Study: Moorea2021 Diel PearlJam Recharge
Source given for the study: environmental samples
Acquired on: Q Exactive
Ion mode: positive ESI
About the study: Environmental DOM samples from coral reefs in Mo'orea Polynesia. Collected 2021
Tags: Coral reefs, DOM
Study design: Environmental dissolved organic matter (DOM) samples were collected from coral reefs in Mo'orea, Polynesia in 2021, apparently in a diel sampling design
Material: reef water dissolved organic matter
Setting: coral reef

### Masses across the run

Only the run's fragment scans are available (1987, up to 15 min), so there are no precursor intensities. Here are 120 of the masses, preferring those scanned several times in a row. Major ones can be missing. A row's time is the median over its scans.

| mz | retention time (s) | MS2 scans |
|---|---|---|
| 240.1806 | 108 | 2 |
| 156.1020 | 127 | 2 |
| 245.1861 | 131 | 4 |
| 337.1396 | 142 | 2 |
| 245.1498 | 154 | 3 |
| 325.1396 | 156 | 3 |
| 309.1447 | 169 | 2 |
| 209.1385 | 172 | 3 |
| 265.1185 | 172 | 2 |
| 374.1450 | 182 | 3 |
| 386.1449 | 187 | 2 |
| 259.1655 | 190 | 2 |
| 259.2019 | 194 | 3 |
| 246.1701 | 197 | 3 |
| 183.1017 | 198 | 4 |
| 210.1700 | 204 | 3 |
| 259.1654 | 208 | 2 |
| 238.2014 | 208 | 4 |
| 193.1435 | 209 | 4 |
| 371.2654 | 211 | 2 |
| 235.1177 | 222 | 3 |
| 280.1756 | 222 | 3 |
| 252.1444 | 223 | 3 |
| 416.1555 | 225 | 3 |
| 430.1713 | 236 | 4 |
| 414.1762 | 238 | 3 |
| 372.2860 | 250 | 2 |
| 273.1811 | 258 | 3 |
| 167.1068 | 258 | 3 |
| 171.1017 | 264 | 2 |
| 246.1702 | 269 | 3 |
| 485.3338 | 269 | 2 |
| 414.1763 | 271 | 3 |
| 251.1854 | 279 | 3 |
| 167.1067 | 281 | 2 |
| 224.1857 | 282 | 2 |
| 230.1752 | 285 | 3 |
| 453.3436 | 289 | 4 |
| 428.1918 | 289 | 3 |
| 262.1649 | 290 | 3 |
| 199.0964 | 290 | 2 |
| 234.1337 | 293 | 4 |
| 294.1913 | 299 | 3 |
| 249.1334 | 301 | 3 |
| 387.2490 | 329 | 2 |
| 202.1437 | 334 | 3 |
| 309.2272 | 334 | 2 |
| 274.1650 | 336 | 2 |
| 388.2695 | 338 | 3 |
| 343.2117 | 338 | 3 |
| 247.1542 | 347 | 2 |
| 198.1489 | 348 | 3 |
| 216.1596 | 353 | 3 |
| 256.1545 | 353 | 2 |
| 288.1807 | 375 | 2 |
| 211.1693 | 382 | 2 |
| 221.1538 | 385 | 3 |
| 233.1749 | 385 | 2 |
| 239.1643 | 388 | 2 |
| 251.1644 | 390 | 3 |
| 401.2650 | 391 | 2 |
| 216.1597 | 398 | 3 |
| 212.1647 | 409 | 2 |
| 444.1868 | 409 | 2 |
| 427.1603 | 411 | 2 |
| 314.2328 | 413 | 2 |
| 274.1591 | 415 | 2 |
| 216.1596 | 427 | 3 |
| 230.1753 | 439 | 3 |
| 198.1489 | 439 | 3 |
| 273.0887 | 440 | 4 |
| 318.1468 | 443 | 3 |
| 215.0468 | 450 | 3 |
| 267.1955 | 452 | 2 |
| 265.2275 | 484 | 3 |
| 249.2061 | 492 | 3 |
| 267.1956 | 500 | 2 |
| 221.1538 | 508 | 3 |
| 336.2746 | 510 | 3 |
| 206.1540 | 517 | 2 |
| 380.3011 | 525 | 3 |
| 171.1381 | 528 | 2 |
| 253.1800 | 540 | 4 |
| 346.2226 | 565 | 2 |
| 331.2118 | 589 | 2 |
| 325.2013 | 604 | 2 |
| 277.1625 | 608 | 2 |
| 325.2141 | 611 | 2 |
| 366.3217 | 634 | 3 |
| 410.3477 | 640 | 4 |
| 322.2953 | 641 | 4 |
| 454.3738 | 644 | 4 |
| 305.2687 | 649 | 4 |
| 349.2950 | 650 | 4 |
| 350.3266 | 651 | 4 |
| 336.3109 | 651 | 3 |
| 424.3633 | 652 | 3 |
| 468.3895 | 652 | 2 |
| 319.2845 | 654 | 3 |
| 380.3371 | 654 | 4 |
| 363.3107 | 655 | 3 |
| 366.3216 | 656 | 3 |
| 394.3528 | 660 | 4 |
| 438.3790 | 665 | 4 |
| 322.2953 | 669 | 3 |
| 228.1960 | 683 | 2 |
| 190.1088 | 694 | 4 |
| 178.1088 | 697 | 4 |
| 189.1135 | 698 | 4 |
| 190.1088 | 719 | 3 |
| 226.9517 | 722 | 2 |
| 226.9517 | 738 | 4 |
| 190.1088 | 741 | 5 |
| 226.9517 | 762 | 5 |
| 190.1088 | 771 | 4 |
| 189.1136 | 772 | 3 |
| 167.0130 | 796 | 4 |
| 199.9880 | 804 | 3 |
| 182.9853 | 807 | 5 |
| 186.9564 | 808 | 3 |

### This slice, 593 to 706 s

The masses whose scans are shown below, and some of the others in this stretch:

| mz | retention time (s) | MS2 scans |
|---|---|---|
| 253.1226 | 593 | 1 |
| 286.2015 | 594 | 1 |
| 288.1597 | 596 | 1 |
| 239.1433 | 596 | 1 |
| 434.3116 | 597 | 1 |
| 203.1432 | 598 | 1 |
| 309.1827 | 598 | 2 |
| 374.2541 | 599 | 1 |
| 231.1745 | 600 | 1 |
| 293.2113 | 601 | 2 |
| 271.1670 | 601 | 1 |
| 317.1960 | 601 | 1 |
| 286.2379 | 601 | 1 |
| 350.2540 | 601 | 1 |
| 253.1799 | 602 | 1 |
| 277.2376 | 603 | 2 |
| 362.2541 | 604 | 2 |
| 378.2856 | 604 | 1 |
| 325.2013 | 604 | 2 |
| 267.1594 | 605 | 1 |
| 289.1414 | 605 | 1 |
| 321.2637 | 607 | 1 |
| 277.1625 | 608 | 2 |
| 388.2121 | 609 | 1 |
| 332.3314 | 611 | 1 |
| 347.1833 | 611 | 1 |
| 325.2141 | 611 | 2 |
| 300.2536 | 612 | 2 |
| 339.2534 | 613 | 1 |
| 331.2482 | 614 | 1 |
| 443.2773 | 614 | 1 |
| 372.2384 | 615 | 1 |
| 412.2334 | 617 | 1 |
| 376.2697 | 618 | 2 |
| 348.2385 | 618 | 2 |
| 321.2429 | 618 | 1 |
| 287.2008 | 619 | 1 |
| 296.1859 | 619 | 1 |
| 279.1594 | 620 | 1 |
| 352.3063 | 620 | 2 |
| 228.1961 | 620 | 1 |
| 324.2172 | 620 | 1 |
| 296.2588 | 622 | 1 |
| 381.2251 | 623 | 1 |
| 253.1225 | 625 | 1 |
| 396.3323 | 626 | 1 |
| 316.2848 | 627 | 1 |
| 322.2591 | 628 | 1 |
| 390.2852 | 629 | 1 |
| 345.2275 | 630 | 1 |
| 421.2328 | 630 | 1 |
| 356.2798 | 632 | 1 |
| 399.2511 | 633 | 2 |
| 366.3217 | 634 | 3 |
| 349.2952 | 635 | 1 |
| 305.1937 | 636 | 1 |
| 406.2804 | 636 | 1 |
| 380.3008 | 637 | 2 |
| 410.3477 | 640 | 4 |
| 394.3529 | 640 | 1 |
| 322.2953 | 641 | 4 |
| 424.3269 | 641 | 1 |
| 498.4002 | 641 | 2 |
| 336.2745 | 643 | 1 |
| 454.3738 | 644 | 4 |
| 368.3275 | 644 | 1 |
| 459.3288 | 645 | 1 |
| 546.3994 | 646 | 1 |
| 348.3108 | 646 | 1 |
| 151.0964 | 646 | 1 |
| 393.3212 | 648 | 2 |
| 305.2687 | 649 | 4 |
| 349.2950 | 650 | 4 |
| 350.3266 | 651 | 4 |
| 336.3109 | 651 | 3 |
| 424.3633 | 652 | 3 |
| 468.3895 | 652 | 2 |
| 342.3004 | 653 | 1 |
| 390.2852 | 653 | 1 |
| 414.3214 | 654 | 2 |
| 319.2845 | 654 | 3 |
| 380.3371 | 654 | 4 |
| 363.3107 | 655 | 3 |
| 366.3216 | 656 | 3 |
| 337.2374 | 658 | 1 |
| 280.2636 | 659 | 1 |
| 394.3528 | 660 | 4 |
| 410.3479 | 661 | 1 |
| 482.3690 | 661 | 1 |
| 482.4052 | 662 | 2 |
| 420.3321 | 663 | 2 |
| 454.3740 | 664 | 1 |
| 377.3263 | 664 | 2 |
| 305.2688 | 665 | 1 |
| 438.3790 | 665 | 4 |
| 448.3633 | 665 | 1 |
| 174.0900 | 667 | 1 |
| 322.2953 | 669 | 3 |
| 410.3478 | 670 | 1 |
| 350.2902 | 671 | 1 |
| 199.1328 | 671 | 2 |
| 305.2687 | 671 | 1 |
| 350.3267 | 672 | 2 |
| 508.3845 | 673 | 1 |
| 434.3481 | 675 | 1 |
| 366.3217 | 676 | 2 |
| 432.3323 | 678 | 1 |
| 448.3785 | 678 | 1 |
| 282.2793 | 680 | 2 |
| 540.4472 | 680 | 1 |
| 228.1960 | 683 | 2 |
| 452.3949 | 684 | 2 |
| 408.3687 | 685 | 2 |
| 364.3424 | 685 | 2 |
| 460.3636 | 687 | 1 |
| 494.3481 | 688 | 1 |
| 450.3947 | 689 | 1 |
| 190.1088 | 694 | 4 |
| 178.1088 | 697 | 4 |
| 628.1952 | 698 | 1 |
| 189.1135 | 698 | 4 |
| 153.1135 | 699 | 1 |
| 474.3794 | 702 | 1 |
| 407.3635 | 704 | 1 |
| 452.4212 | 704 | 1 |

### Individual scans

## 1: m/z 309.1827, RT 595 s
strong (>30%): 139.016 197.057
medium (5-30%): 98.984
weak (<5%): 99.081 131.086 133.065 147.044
Best ion formula, uncertain: C14H30O5P+. Confidence 0.59.
Peak formulas, by exact mass:
  197.057: C6H14O5P+
  139.016: C3H8O4P+
  98.984: H4O4P+

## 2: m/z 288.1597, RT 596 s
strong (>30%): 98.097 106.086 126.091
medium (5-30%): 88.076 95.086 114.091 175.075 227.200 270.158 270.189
Likely formula C17H21NO3 ([M+H]+, ion C17H22NO3+). Confidence 0.73.
Peak formulas, by exact mass:
  175.075: C11H11O2+
  126.091: C7H12NO+
  114.091: C6H12NO+
  106.086: C4H12NO2+
  98.097: C6H12N+
  95.086: C7H11+
  88.076: C4H10NO+

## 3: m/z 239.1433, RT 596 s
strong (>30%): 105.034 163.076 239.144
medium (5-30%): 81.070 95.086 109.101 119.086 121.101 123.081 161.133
Best ion formula, uncertain: C17H19O+. Confidence 0.75.
Peak formulas, by exact mass:
  239.144: C17H19O+ (precursor)
  123.081: C8H11O+
  121.101: C9H13+
  119.086: C9H11+
  109.101: C8H13+
  105.034: C7H5O+
  95.086: C7H11+
  81.070: C6H9+

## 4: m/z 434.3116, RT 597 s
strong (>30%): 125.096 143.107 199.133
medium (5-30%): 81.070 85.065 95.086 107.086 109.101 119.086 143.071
Likely formula C22H40O7 ([M+NH4]+, ion C22H44NO7+). Confidence 0.86.
Peak formulas, by exact mass:
  199.133: C11H19O3+
  143.107: C8H15O2+
  143.071: C7H11O3+
  125.096: C8H13O+
  119.086: C9H11+
  109.101: C8H13+
  107.086: C8H11+
  95.086: C7H11+
  85.065: C5H9O+
  81.070: C6H9+

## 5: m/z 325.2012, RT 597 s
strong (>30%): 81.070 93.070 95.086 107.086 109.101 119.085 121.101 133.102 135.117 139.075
Best ion formula, uncertain: C18H29O5+. Confidence 0.80.
Structure candidates for C18H28O5 [M+H]+, most likely first:
  COC(=O)C12OC1(C)CCC1C(C)(C)C(OC(C)=O)CCC12C: 0.15
  Hymeglusin, CC(=CC(=O)O)C=C(C)CC(C)CCCCC1OC(=O)C1CO: 0.09
  CC(=O)OC1CCC2C3CCC(C)OC3(OC(C)=O)CCC12C: 0.04
  something else: 0.72
Peak formulas, by exact mass:
  139.075: C8H11O2+
  135.117: C10H15+
  133.102: C10H13+
  121.101: C9H13+
  119.085: C9H11+
  109.101: C8H13+
  107.086: C8H11+
  95.086: C7H11+
  93.070: C7H9+
  81.070: C6H9+

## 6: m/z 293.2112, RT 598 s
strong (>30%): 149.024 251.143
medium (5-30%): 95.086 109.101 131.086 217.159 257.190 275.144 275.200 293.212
Likely formula C18H28O3 ([M+H]+, ion C18H29O3+).

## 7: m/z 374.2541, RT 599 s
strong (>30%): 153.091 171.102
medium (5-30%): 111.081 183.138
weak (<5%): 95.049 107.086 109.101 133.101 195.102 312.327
Likely formula C19H32O6 ([M+NH4]+, ion C19H36NO6+). Confidence 0.89.
Peak formulas, by exact mass:
  195.102: C11H15O3+
  183.138: C11H19O2+
  171.102: C9H15O3+
  153.091: C9H13O2+
  111.081: C7H11O+

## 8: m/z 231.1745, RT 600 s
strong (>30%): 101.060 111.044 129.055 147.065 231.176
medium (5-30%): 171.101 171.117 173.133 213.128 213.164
Best ion formula, uncertain: C16H23O+. Much of the strong signal is not assigned to this ion.

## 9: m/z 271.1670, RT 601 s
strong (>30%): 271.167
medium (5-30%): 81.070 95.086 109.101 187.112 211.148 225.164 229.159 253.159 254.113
Likely formula C16H24O2 ([M+Na]+, ion C16H24NaO2+). A better scan would help confirm this. Confidence 0.75.
Peak formulas, by exact mass:
  271.167: C16H24NaO2+ (precursor)
  229.159: C16H21O+
  211.148: C16H19+
  187.112: C13H15O+
  109.101: C8H13+
  95.086: C7H11+
  81.070: C6H9+

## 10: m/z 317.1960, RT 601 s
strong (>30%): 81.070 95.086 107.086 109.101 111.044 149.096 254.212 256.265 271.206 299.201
Likely formula C16H28O6 ([M+H]+, ion C16H29O6+). Confidence 0.82.
Peak formulas, by exact mass:
  149.096: C10H13O+
  111.044: C6H7O2+
  109.101: C8H13+
  107.086: C8H11+
  95.086: C7H11+
  81.070: C6H9+

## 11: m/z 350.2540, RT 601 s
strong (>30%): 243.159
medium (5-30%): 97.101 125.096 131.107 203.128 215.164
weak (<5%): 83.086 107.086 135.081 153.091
Likely formula C17H32O6 ([M+NH4]+, ion C17H36NO6+). Much of the strong signal is not assigned to this ion.

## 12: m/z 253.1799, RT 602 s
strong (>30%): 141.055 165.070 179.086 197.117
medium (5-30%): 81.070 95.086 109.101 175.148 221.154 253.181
Likely formula C15H24O3 ([M+H]+, ion C15H25O3+). Confidence 0.94.
Peak formulas, by exact mass:
  253.181: C15H25O3+ (precursor)
  221.154: C14H21O2+
  197.117: C11H17O3+
  175.148: C13H19+
  141.055: C7H9O3+
  109.101: C8H13+
  95.086: C7H11+
  81.070: C6H9+

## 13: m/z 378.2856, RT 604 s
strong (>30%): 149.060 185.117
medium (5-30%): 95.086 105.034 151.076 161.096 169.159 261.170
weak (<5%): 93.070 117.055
Best ion formula, uncertain: C19H40NO6+. Confidence 0.74.
Peak formulas, by exact mass:
  261.170: C13H25O5+
  185.117: C10H17O3+
  169.159: C11H21O+
  161.096: C11H13O+
  151.076: C9H11O2+
  149.060: C9H9O2+
  117.055: C5H9O3+
  105.034: C7H5O+
  95.086: C7H11+
  93.070: C7H9+

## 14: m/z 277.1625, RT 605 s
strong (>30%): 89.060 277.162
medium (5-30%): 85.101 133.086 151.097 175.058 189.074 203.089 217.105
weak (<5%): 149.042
Best ion formula, uncertain: C17H25OS+. A better scan would help confirm this. Much of the strong signal is not assigned to this ion.

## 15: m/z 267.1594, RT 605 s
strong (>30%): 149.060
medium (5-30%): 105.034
[M+H]+ of C15H22O4; best candidate, uncertain: 2-(2-butoxyethoxy)ethyl benzoate, CCCCOCCOCCOC(=O)c1ccccc1. Confidence 0.70. Likely class: Benzene and substituted derivatives.
Structure candidates for C15H22O4 [M+H]+, most likely first:
  2-(2-butoxyethoxy)ethyl benzoate, CCCCOCCOCCOC(=O)c1ccccc1: 0.70
  something else: 0.30
Peak formulas, by exact mass:
  149.060: C9H9O2+
  105.034: C7H5O+

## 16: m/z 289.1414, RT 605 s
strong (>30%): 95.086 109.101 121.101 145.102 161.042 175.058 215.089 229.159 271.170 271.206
Elutes with scan 15, and together they fit one molecule, C15H22O4, as [M+H]+ there and [M+Na]+ here. That would make the ion C15H22NaO4+.
Peak formulas, by exact mass:
  145.102: C11H13+
  121.101: C9H13+
  109.101: C8H13+
  95.086: C7H11+

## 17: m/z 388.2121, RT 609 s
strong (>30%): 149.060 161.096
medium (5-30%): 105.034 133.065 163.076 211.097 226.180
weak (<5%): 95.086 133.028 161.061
Best ion formula, uncertain: C22H30NO5+. The call may need more than this one scan. Confidence 0.57.
Peak formulas, by exact mass:
  226.180: C13H24NO2+
  211.097: C11H15O4+
  163.076: C10H11O2+
  161.096: C11H13O+
  149.060: C9H9O2+
  133.065: C9H9O+
  105.034: C7H5O+

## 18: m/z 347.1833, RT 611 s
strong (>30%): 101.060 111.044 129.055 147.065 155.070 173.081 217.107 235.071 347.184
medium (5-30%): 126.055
Best ion formula, uncertain: C18H28NaO5+. This ion alone may not settle the call. Confidence 0.68.
Peak formulas, by exact mass:
  347.184: C18H28NaO5+ (precursor)
  217.107: C10H17O5+
  173.081: C8H13O4+
  155.070: C8H11O3+
  147.065: C6H11O4+
  129.055: C6H9O3+
  111.044: C6H7O2+
  101.060: C5H9O2+

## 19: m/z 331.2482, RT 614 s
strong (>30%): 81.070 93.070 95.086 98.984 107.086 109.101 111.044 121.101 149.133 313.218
Likely formula C18H34O5 ([M+H]+, ion C18H35O5+). Confidence 0.81.
Peak formulas, by exact mass:
  149.133: C11H17+
  121.101: C9H13+
  111.044: C6H7O2+
  109.101: C8H13+
  107.086: C8H11+
  95.086: C7H11+
  93.070: C7H9+
  81.070: C6H9+

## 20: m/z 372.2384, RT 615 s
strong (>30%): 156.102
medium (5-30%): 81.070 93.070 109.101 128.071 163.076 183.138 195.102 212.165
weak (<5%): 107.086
Ranked ion formulas (unconfirmed): C19H34NO6+ 0.87. If C19H34NO6+: fragments: 212.165 C12H22NO2+, 195.102 C11H15O3+, 183.138 C11H19O2+, 163.076 C10H11O2+, 156.102 C8H14NO2+, 109.101 C8H13+, 107.086 C8H11+, 93.070 C7H9+, 81.070 C6H9+.

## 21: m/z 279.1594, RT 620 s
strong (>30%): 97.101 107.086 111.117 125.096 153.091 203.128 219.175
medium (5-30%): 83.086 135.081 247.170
Tentatively 1-O-methyl 9-O-phenyl nonanedioate, COC(=O)CCCCCCCC(=O)Oc1ccccc1 or a related isomer (C16H22O4, [M+H]+). Confidence 0.51.
Structure candidates for C16H22O4 [M+H]+, most likely first:
  1-O-methyl 9-O-phenyl nonanedioate, COC(=O)CCCCCCCC(=O)Oc1ccccc1: 0.30
  something else: 0.70
Peak formulas, by exact mass:
  203.128: C10H19O4+
  153.091: C9H13O2+
  135.081: C9H11O+
  125.096: C8H13O+
  111.117: C8H15+
  107.086: C8H11+
  97.101: C7H13+
  83.086: C6H11+

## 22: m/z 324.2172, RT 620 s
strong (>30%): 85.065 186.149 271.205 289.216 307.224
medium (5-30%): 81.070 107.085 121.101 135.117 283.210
Small ions: 135.117 C10H15+, 121.101 C9H13+, 107.085 C8H11+, 85.065 C5H9O+, 81.070 C6H9+.

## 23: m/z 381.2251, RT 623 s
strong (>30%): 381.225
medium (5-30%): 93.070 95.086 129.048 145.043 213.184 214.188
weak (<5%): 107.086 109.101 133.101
Likely formula C19H34O6 ([M+Na]+, ion C19H34NaO6+). Confidence 0.91. Likely class: Fatty Acyls. This ion alone may not settle the call.
Peak formulas, by exact mass:
  381.225: C19H34NaO6+ (precursor)
  213.184: C13H25O2+
  133.101: C10H13+
  109.101: C8H13+
  107.086: C8H11+
  95.086: C7H11+
  93.070: C7H9+

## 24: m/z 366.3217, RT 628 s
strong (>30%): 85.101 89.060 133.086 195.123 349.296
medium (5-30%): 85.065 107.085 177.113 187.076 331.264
Precursor loses NH3 to 349.296. Small ions: 133.086 C6H13O3+, 107.085 C8H11+, 89.060 C4H9O2+, 85.101 C6H13+, 85.065 C5H9O+.

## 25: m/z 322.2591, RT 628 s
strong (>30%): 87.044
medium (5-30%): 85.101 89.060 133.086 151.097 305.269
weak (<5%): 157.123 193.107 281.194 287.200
Best ion formula, uncertain: C16H36NO5+. Confidence 0.66.
Peak formulas, by exact mass:
  157.123: C9H17O2+
  151.097: C6H15O4+
  133.086: C6H13O3+
  89.060: C4H9O2+
  87.044: C4H7O2+
  85.101: C6H13+

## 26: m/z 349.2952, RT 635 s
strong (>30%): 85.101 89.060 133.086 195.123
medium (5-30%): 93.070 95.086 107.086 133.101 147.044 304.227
Tentatively 2-[2-[2-(2-undecoxyethoxy)ethoxy]ethoxy]ethanol, CCCCCCCCCCCOCCOCCOCCOCCO or a related isomer (C19H40O5, [M+H]+). Confidence 0.51. Likely class: Organooxygen compounds.
Peak formulas, by exact mass:
  195.123: C8H19O5+
  133.101: C10H13+
  107.086: C8H11+
  95.086: C7H11+
  93.070: C7H9+
  85.101: C6H13+

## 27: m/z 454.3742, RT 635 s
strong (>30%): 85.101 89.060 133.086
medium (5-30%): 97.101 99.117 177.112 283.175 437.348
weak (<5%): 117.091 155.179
Tentatively CCCCCCCCCCCOCCOCCOCCOCCOCCOCCO or a related isomer (C23H48O7, [M+NH4]+). Confidence 0.66. Likely class: Organooxygen compounds.
Peak formulas, by exact mass:
  437.348: C23H49O7+
  283.175: C12H27O7+
  177.112: C8H17O4+
  155.179: C11H23+
  133.086: C6H13O3+
  117.091: C6H13O2+
  99.117: C7H15+
  97.101: C7H13+
  89.060: C4H9O2+
  85.101: C6H13+

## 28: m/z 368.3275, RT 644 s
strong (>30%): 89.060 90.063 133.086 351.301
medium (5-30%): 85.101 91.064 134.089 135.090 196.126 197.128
Best ion formula, uncertain: C21H42N3O2+.

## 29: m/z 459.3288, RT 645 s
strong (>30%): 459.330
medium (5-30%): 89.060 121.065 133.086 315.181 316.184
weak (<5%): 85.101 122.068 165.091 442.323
Elutes with scan 27, and the two masses fit one molecule, C23H48O7, as [M+NH4]+ there and [M+Na]+ here. That would make the ion C23H48NaO7+.
Peak formulas, by exact mass:
  459.330: C23H48NaO7+ (precursor)
  165.091: C10H13O2+
  133.086: C6H13O3+
  121.065: C8H9O+
  89.060: C4H9O2+
  85.101: C6H13+

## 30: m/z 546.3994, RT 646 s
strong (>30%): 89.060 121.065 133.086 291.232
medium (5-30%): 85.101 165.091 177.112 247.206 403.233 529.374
Tentatively CCCCCCCCCc1ccc(OCCOCCOCCOCCOCCOCCOCCO)cc1 or a related isomer (C29H52O8, [M+NH4]+). Confidence 0.52. Likely class: Benzene and substituted derivatives.
Structure candidates for C29H52O8 [M+NH4]+, most likely first:
  CCCCCCCCCc1ccc(OCCOCCOCCOCCOCCOCCOCCO)cc1: 0.22
  CCCCCCC(C)(C)c1ccc(OCCOCCOCCOCCOCCOCCOCCO)cc1: 0.18
  something else: 0.60
Peak formulas, by exact mass:
  529.374: C29H53O8+
  403.233: C20H35O8+
  291.232: C19H31O2+
  247.206: C17H27O+
  165.091: C10H13O2+
  121.065: C8H9O+
  85.101: C6H13+

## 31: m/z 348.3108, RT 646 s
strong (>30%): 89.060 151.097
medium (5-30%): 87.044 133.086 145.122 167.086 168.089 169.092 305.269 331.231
Best ion formula, uncertain: C19H42NO4+. Confidence 0.62.
Structure candidates for C19H41NO4 [M+H]+, most likely first:
  2-[2-[2-(2-undecoxyethoxy)ethoxy]ethoxy]ethanamine, CCCCCCCCCCCOCCOCCOCCOCCN: 0.14
  something else: 0.86
Peak formulas, by exact mass:
  305.269: C17H37O4+
  151.097: C6H15O4+
  145.122: C8H17O2+
  87.044: C4H7O2+

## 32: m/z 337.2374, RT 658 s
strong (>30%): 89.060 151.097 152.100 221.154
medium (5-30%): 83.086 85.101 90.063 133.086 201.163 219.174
Likely formula C20H32O4 ([M+H]+, ion C20H33O4+). Confidence 0.84.
Peak formulas, by exact mass:
  221.154: C14H21O2+
  219.174: C15H23O+
  201.163: C15H21+
  151.097: C6H15O4+
  85.101: C6H13+
  83.086: C6H11+

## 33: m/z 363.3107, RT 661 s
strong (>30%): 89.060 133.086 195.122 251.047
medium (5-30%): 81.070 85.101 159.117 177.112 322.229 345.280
Tentatively 3,6,9,12-Tetraoxatetracosan-1-ol, CCCCCCCCCCCCOCCOCCOCCOCCO or a related isomer (C20H42O5, [M+H]+). Confidence 0.65. Likely class: Organooxygen compounds.
Peak formulas, by exact mass:
  195.122: C8H19O5+
  159.117: C12H15+
  85.101: C6H13+
  81.070: C6H9+

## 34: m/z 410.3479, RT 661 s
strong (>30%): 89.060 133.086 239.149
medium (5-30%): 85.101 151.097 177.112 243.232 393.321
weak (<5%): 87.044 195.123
Tentatively 2-[2-[2-[2-(2-undecoxyethoxy)ethoxy]ethoxy]ethoxy]ethanol, CCCCCCCCCCCOCCOCCOCCOCCOCCO or a related isomer (C21H44O6, [M+NH4]+). Confidence 0.66. Likely class: Organooxygen compounds.
Peak formulas, by exact mass:
  393.321: C21H45O6+
  239.149: C10H23O6+
  151.097: C6H15O4+
  87.044: C4H7O2+
  85.101: C6H13+

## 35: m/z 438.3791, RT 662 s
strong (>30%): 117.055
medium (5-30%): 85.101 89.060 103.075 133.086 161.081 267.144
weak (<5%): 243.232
Best ion formula, uncertain: C23H52NO6+. Confidence 0.58.
Peak formulas, by exact mass:
  161.081: C7H13O4+
  117.055: C5H9O3+
  103.075: C5H11O2+
  85.101: C6H13+

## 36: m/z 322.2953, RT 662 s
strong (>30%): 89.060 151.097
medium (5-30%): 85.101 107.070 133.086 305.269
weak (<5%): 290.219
Tentatively 2-[2-(2-undecoxyethoxy)ethoxy]ethanol, CCCCCCCCCCCOCCOCCOCCO or a related isomer (C17H36O4, [M+NH4]+). Confidence 0.69. Likely class: Organooxygen compounds.
Peak formulas, by exact mass:
  305.269: C17H37O4+
  151.097: C6H15O4+
  107.070: C4H11O3+
  85.101: C6H13+

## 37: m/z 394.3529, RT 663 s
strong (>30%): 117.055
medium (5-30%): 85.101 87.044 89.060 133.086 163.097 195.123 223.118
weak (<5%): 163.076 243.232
Likely formula C21H44O5 ([M+NH4]+, ion C21H48NO5+). Confidence 0.90. Likely class: Organooxygen compounds. A better scan would help confirm this.
Structure candidates for C21H44O5 [M+NH4]+, most likely first:
  2-[2-[2-(2-tridecoxyethoxy)ethoxy]ethoxy]ethanol, CCCCCCCCCCCCCOCCOCCOCCOCCO: 0.12
  2-[2-[2-(2-tridecan-7-yloxyethoxy)ethoxy]ethoxy]ethanol, CCCCCCC(CCCCCC)OCCOCCOCCOCCO: 0.06
  CCCCCCCCCCCC(C)OCCOCCOCCOCCO (in silico): 0.04
  something else: 0.78
Peak formulas, by exact mass:
  195.123: C8H19O5+
  163.097: C7H15O4+
  117.055: C5H9O3+
  87.044: C4H7O2+
  85.101: C6H13+

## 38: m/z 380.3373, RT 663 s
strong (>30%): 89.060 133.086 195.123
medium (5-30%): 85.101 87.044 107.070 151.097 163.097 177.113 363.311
Elutes with scan 33, and together they fit one molecule, C20H42O5, as [M+H]+ there and [M+NH4]+ here. [M+NH4]+ of C20H42O5; probably 3,6,9,12-Tetraoxatetracosan-1-ol, CCCCCCCCCCCCOCCOCCOCCOCCO or a near isomer. Confidence 0.81. Likely class: Organooxygen compounds.
Peak formulas, by exact mass:
  363.311: C20H43O5+
  195.123: C8H19O5+
  163.097: C7H15O4+
  151.097: C6H15O4+
  107.070: C4H11O3+
  87.044: C4H7O2+
  85.101: C6H13+

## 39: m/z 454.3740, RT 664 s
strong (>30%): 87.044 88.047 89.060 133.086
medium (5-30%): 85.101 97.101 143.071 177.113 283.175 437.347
Tentatively CCCCCCCCCCCOCCOCCOCCOCCOCCOCCO or a related isomer (C23H48O7, [M+NH4]+). Confidence 0.62. Likely class: Organooxygen compounds.
Peak formulas, by exact mass:
  437.347: C23H49O7+
  283.175: C12H27O7+
  177.113: C8H17O4+
  143.071: C7H11O3+
  133.086: C6H13O3+
  97.101: C7H13+
  89.060: C4H9O2+
  87.044: C4H7O2+
  85.101: C6H13+

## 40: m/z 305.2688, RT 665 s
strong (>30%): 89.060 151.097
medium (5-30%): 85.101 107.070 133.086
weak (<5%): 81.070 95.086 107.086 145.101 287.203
Comes out with scan 36, and the two masses fit one molecule, C17H36O4, as [M+NH4]+ there and [M+H]+ here. [M+H]+ of C17H36O4; probably 2-[2-(2-undecoxyethoxy)ethoxy]ethanol, CCCCCCCCCCCOCCOCCOCCO or a near isomer. Confidence 0.70. Likely class: Organooxygen compounds.
Peak formulas, by exact mass:
  151.097: C6H15O4+
  107.070: C4H11O3+
  85.101: C6H13+
  81.070: C6H9+

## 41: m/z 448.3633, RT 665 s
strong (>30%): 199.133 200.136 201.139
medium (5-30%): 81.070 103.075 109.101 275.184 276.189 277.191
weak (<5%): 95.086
Small ions: 109.101 C8H13+, 103.075 C5H11O2+, 81.070 C6H9+.

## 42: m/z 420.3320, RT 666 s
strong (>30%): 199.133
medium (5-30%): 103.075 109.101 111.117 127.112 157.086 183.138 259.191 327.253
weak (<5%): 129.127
Tentatively Bis(2-butoxyethyl) decanedioate, CCCCOCCOC(=O)CCCCCCCCC(=O)OCCOCCCC or a related isomer (C22H42O6, [M+NH4]+). Confidence 0.56.
Peak formulas, by exact mass:
  327.253: C19H35O4+
  259.191: C14H27O4+
  199.133: C11H19O3+
  183.138: C11H19O2+
  157.086: C8H13O3+
  129.127: C8H17O+
  127.112: C8H15O+
  111.117: C8H15+
  109.101: C8H13+
  103.075: C5H11O2+

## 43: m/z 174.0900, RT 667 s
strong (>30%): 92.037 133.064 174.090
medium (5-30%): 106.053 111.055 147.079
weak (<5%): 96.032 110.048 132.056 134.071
Precursor loses HCN to 147.079. Small ions: 134.071 C7H8N3+, 132.056 C7H6N3+.

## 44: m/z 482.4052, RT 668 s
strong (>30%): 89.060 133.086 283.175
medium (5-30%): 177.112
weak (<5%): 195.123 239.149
Likely formula C25H52O7 ([M+NH4]+, ion C25H56NO7+). Confidence 0.89. Likely class: Organooxygen compounds.
Structure candidates for C25H52O7 [M+NH4]+, most likely first:
  CCCCCCCCCCCCCOCCOCCOCCOCCOCCOCCO: 0.27
  CCCCCCCCCCCC(C)OCCOCCOCCOCCOCCOCCO (in silico): 0.08
  something else: 0.65
Peak formulas, by exact mass:
  283.175: C12H27O7+
  239.149: C10H23O6+
  195.123: C8H19O5+

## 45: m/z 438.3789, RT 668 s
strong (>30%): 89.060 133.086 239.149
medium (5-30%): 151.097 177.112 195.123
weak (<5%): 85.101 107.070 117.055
Likely formula C23H48O6 ([M+NH4]+, ion C23H52NO6+). Confidence 0.89. Likely class: Organooxygen compounds.
Structure candidates for C23H48O6 [M+NH4]+, most likely first:
  2-[2-[2-[2-(2-tridecoxyethoxy)ethoxy]ethoxy]ethoxy]ethanol, CCCCCCCCCCCCCOCCOCCOCCOCCOCCO: 0.20
  CCCCCCCCCCCC(C)OCCOCCOCCOCCOCCO (in silico): 0.11
  something else: 0.69
Peak formulas, by exact mass:
  239.149: C10H23O6+
  195.123: C8H19O5+
  151.097: C6H15O4+

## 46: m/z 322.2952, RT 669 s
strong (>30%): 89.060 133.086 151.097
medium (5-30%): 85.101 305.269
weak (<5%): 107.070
Elutes with scan 40, and the two masses fit one molecule, C17H36O4, as [M+H]+ there and [M+NH4]+ here. Tentatively 2-[2-(2-undecoxyethoxy)ethoxy]ethanol, CCCCCCCCCCCOCCOCCOCCO or a related isomer (C17H36O4, [M+NH4]+). Confidence 0.69. Likely class: Organooxygen compounds.
Peak formulas, by exact mass:
  305.269: C17H37O4+
  151.097: C6H15O4+
  107.070: C4H11O3+
  85.101: C6H13+

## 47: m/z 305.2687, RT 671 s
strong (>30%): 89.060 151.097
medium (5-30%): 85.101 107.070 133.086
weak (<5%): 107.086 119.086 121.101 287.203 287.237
Comes out with scan 36, and together they fit one molecule, C17H36O4, as [M+NH4]+ there and [M+H]+ here. [M+H]+ of C17H36O4; probably 2-[2-(2-undecoxyethoxy)ethoxy]ethanol, CCCCCCCCCCCOCCOCCOCCO or a near isomer. Confidence 0.70. Likely class: Organooxygen compounds.
Peak formulas, by exact mass:
  151.097: C6H15O4+
  107.086: C8H11+
  107.070: C4H11O3+
  85.101: C6H13+

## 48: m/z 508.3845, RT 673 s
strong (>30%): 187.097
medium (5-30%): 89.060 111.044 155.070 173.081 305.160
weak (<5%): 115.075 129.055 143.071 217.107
Tentatively CCCCCCCCCCCCOCCOCCOCCOCCOC(=O)CCCCC(=O)O or a related isomer (C26H50O8, [M+NH4]+). Confidence 0.52. Likely class: Fatty Acyls.
Peak formulas, by exact mass:
  187.097: C9H15O4+
  173.081: C8H13O4+
  155.070: C8H11O3+
  111.044: C6H7O2+
  89.060: C4H9O2+

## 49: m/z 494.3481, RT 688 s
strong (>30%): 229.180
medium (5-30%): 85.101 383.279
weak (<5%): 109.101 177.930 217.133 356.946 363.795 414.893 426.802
Ranked ion formulas (unconfirmed): C28H48NO6+ 0.79. Top candidate: [M+H]+ of C28H47NO6. If C28H48NO6+: peaks explained: 383.279 C22H39O5+, 229.180 C13H25O3+, 109.101 C8H13+, 85.101 C6H13+.

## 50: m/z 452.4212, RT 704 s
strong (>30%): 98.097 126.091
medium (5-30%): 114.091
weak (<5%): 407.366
Ranked ion formulas (unconfirmed): C27H54N3O2+ 0.66. Top candidate: [M+H]+ of C27H53N3O2. If C27H54N3O2+: fragment formulas: 126.091 C7H12NO+, 114.091 C6H12NO+, 98.097 C6H12N+.

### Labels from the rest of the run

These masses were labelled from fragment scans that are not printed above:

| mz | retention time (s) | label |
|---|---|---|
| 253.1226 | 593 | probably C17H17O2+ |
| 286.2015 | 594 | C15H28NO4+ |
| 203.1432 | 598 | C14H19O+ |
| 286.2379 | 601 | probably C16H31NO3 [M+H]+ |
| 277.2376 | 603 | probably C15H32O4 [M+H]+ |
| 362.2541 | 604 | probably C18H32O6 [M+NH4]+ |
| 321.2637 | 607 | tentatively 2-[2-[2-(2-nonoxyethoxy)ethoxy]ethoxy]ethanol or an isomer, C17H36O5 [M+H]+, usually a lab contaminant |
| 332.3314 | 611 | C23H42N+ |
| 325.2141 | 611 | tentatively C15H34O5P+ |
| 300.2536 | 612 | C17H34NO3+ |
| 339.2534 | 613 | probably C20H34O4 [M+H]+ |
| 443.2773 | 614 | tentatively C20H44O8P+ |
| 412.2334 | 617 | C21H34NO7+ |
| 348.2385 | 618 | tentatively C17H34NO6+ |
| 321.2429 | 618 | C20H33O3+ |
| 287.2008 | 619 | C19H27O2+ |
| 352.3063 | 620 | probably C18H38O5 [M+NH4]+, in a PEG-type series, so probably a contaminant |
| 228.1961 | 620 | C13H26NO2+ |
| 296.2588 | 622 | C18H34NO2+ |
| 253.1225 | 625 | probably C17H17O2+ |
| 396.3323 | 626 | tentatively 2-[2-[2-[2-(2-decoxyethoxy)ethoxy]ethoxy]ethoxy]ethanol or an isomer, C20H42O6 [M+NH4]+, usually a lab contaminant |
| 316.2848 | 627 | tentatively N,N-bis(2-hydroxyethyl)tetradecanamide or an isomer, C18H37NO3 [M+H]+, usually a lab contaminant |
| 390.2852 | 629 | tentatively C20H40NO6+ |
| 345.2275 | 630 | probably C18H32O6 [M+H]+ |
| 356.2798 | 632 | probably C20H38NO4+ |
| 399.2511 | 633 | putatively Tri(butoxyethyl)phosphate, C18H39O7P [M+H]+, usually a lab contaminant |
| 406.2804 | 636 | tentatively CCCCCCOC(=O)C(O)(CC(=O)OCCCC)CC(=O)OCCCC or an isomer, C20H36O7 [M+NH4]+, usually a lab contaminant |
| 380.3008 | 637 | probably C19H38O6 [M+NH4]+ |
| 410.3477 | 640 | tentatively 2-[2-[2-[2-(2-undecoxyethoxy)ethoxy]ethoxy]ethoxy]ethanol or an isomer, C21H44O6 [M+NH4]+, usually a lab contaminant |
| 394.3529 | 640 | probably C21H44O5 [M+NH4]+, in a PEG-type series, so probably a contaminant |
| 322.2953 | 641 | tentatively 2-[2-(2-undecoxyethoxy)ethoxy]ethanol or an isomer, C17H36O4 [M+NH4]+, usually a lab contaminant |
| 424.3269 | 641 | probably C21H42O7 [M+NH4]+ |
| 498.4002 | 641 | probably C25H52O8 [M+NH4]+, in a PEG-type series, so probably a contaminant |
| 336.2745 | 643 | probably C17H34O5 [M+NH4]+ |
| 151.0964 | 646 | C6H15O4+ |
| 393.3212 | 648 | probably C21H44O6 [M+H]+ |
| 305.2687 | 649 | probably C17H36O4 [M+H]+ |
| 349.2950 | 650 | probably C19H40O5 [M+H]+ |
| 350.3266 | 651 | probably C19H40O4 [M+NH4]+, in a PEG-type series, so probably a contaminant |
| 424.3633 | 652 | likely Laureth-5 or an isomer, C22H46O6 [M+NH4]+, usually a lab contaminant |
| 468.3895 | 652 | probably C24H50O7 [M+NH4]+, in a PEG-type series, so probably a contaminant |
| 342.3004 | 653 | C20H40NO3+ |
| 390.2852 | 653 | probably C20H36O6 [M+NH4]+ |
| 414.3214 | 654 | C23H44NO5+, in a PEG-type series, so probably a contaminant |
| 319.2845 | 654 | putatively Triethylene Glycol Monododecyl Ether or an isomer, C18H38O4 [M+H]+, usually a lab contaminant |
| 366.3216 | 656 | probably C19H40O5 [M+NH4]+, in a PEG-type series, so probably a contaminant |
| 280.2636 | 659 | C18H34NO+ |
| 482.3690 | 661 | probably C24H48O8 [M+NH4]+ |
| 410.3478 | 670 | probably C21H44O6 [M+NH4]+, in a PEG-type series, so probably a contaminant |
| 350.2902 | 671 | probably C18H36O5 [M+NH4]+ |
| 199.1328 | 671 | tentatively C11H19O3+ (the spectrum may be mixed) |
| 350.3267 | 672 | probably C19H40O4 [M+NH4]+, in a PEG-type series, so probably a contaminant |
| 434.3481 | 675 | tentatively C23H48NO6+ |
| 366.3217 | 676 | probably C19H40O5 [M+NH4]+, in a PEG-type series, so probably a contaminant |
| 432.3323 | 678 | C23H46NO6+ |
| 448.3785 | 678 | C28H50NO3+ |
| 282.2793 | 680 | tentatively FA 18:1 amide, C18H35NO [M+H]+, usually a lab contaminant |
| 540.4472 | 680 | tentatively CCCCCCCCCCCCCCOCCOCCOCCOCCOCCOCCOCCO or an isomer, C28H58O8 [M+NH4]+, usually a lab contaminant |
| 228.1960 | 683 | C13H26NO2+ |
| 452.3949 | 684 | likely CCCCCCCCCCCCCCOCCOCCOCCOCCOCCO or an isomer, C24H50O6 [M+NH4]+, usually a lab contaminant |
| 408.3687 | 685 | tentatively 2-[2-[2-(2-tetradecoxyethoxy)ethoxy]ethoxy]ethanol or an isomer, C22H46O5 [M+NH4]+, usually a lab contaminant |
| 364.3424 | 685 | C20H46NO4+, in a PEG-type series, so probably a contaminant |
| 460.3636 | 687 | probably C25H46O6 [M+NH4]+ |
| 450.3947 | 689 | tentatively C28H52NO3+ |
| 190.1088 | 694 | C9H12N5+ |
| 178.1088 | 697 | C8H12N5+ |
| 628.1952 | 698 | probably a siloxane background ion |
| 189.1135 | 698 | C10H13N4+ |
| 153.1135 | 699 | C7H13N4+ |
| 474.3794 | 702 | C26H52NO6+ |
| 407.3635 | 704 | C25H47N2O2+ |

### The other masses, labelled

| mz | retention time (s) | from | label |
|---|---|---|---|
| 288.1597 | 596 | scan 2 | probably C17H21NO3 [M+H]+ |
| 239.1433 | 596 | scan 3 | tentatively C17H19O+ |
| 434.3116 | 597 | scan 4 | probably C22H40O7 [M+NH4]+ |
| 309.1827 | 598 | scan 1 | tentatively C14H30O5P+ |
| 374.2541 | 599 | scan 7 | probably C19H32O6 [M+NH4]+ |
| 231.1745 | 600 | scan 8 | tentatively C16H23O+ (the spectrum may be mixed) |
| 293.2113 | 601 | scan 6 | probably C18H28O3 [M+H]+ |
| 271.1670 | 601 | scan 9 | probably C16H24O2 [M+Na]+ |
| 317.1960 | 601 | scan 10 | probably C16H28O6 [M+H]+ |
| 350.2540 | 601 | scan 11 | probably C17H32O6 [M+NH4]+ (the spectrum may be mixed) |
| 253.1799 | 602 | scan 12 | probably C15H24O3 [M+H]+ |
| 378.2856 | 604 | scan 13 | tentatively C19H40NO6+ |
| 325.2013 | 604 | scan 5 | tentatively C18H29O5+ |
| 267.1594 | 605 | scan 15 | tentatively 2-(2-butoxyethoxy)ethyl benzoate, C15H22O4 [M+H]+, usually a lab contaminant |
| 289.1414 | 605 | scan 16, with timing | probably [M+Na]+ of the molecule that gives 267.1594 (tentatively 2-(2-butoxyethoxy)ethyl benzoate), usually a lab contaminant |
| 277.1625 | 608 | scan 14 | tentatively C17H25OS+ (the spectrum may be mixed) |
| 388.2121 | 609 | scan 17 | tentatively C22H30NO5+ |
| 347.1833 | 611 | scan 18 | tentatively C18H28NaO5+ |
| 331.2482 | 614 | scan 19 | probably C18H34O5 [M+H]+ |
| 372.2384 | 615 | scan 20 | not assigned |
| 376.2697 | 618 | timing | probably [M+NH4]+ of the molecule that gives 381.2251 (C19H34O6) |
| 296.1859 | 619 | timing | probably [M+NH4]+ of the molecule that gives 279.1594 (tentatively 1-O-methyl 9-O-phenyl nonanedioate or an isomer) |
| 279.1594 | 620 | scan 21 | tentatively 1-O-methyl 9-O-phenyl nonanedioate or an isomer, C16H22O4 [M+H]+ |
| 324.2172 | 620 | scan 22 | not assigned |
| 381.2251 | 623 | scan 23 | probably C19H34O6 [M+Na]+ |
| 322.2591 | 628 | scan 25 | tentatively C16H36NO5+ |
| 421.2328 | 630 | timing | probably [M+Na]+ of the molecule that gives 399.2511 (putatively Tri(butoxyethyl)phosphate), usually a lab contaminant |
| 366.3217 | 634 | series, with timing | probably [M+NH4]+ of the molecule that gives 349.2952 (C19H40O5), usually a lab contaminant |
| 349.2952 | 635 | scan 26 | tentatively 2-[2-[2-(2-undecoxyethoxy)ethoxy]ethoxy]ethanol or an isomer, C19H40O5 [M+H]+, usually a lab contaminant |
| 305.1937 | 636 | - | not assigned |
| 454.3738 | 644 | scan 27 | tentatively CCCCCCCCCCCOCCOCCOCCOCCOCCOCCO or an isomer, C23H48O7 [M+NH4]+, usually a lab contaminant |
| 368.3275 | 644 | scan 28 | tentatively C21H42N3O2+ |
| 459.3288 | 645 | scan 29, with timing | probably [M+Na]+ of the molecule that gives 454.3738 (tentatively CCCCCCCCCCCOCCOCCOCCOCCOCCOCCO or an isomer), usually a lab contaminant |
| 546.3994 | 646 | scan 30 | tentatively CCCCCCCCCc1ccc(OCCOCCOCCOCCOCCOCCOCCO)cc1 or an isomer, C29H52O8 [M+NH4]+, usually a lab contaminant |
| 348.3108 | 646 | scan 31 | tentatively C19H42NO4+ |
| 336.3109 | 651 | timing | probably [M+NH4]+ of the molecule that gives 319.2845 (putatively Triethylene Glycol Monododecyl Ether or an isomer), usually a lab contaminant |
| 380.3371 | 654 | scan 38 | likely 3,6,9,12-Tetraoxatetracosan-1-ol or an isomer, C20H42O5 [M+NH4]+, usually a lab contaminant |
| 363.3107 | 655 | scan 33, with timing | probably [M+H]+ of the molecule that gives 380.3371 (likely 3,6,9,12-Tetraoxatetracosan-1-ol or an isomer), usually a lab contaminant |
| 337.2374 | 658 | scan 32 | probably C20H32O4 [M+H]+ |
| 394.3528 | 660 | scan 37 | probably C21H44O5 [M+NH4]+, in a PEG-type series, so probably a contaminant |
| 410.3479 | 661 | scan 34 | tentatively 2-[2-[2-[2-(2-undecoxyethoxy)ethoxy]ethoxy]ethoxy]ethanol or an isomer, C21H44O6 [M+NH4]+, usually a lab contaminant |
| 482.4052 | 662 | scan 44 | probably C25H52O7 [M+NH4]+, in a PEG-type series, so probably a contaminant |
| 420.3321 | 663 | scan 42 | tentatively Bis(2-butoxyethyl) decanedioate or an isomer, C22H42O6 [M+NH4]+, usually a lab contaminant |
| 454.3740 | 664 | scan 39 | tentatively CCCCCCCCCCCOCCOCCOCCOCCOCCOCCO or an isomer, C23H48O7 [M+NH4]+, usually a lab contaminant |
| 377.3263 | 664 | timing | probably [M+H]+ of the molecule that gives 394.3528 (C21H44O5), in a PEG-type series, so probably a contaminant |
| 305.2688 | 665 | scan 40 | likely 2-[2-(2-undecoxyethoxy)ethoxy]ethanol or an isomer, C17H36O4 [M+H]+, usually a lab contaminant |
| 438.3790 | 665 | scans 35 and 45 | probably C23H48O6 [M+NH4]+, in a PEG-type series, so probably a contaminant |
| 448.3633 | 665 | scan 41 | not assigned |
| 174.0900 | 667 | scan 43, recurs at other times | not assigned (perhaps background, or a peak's tail) |
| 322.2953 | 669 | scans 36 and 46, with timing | probably [M+NH4]+ of the molecule that gives 305.2687 (likely 2-[2-(2-undecoxyethoxy)ethoxy]ethanol or an isomer), usually a lab contaminant |
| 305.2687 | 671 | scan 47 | likely 2-[2-(2-undecoxyethoxy)ethoxy]ethanol or an isomer, C17H36O4 [M+H]+, usually a lab contaminant |
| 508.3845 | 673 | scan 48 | tentatively CCCCCCCCCCCCOCCOCCOCCOCCOC(=O)CCCCC(=O)O or an isomer, C26H50O8 [M+NH4]+, usually a lab contaminant |
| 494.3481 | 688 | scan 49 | not assigned |
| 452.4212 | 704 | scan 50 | not assigned |

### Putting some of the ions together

- At 605 s, 2 masses probably come from one molecule, tentatively 2-(2-butoxyethoxy)ethyl benzoate (C15H22O4), usually a lab contaminant: 267.1594 [M+H]+ and 289.1414 [M+Na]+.
- At 620 s, 2 masses probably come from one molecule, tentatively 1-O-methyl 9-O-phenyl nonanedioate or an isomer (C16H22O4): 279.1594 [M+H]+ and 296.1859 [M+NH4]+.
- At 623 s, 2 masses probably come from one molecule, C19H34O6: 381.2251 [M+Na]+ and 376.2697 [M+NH4]+.
- At 633 s, 2 masses probably come from one molecule, putatively Tri(butoxyethyl)phosphate (C18H39O7P), usually a lab contaminant: 399.2511 [M+H]+ and 421.2328 [M+Na]+.
- At 635 s, 2 masses probably come from one molecule, tentatively 2-[2-[2-(2-undecoxyethoxy)ethoxy]ethoxy]ethanol or an isomer (C19H40O5), usually a lab contaminant: 349.2952 [M+H]+ and 366.3217 [M+NH4]+.
- At 644 s, 2 masses probably come from one molecule, tentatively CCCCCCCCCCCOCCOCCOCCOCCOCCOCCO or an isomer (C23H48O7), usually a lab contaminant: 454.3738 [M+NH4]+ and 459.3288 [M+Na]+.
- At 654 s, 2 masses probably come from one molecule, putatively Triethylene Glycol Monododecyl Ether or an isomer (C18H38O4), usually a lab contaminant: 319.2845 [M+H]+ and 336.3109 [M+NH4]+.
- At 654 s, 2 masses probably come from one molecule, likely 3,6,9,12-Tetraoxatetracosan-1-ol or an isomer (C20H42O5), usually a lab contaminant: 380.3371 [M+NH4]+ and 363.3107 [M+H]+.
- At 660 s, 2 masses probably come from one molecule, C21H44O5, in a PEG-type series, so probably a contaminant: 394.3528 [M+NH4]+ and 377.3263 [M+H]+.
- At 671 s, 2 masses probably come from one molecule, likely 2-[2-(2-undecoxyethoxy)ethoxy]ethanol or an isomer (C17H36O4), usually a lab contaminant: 305.2687 [M+H]+ and 322.2953 [M+NH4]+.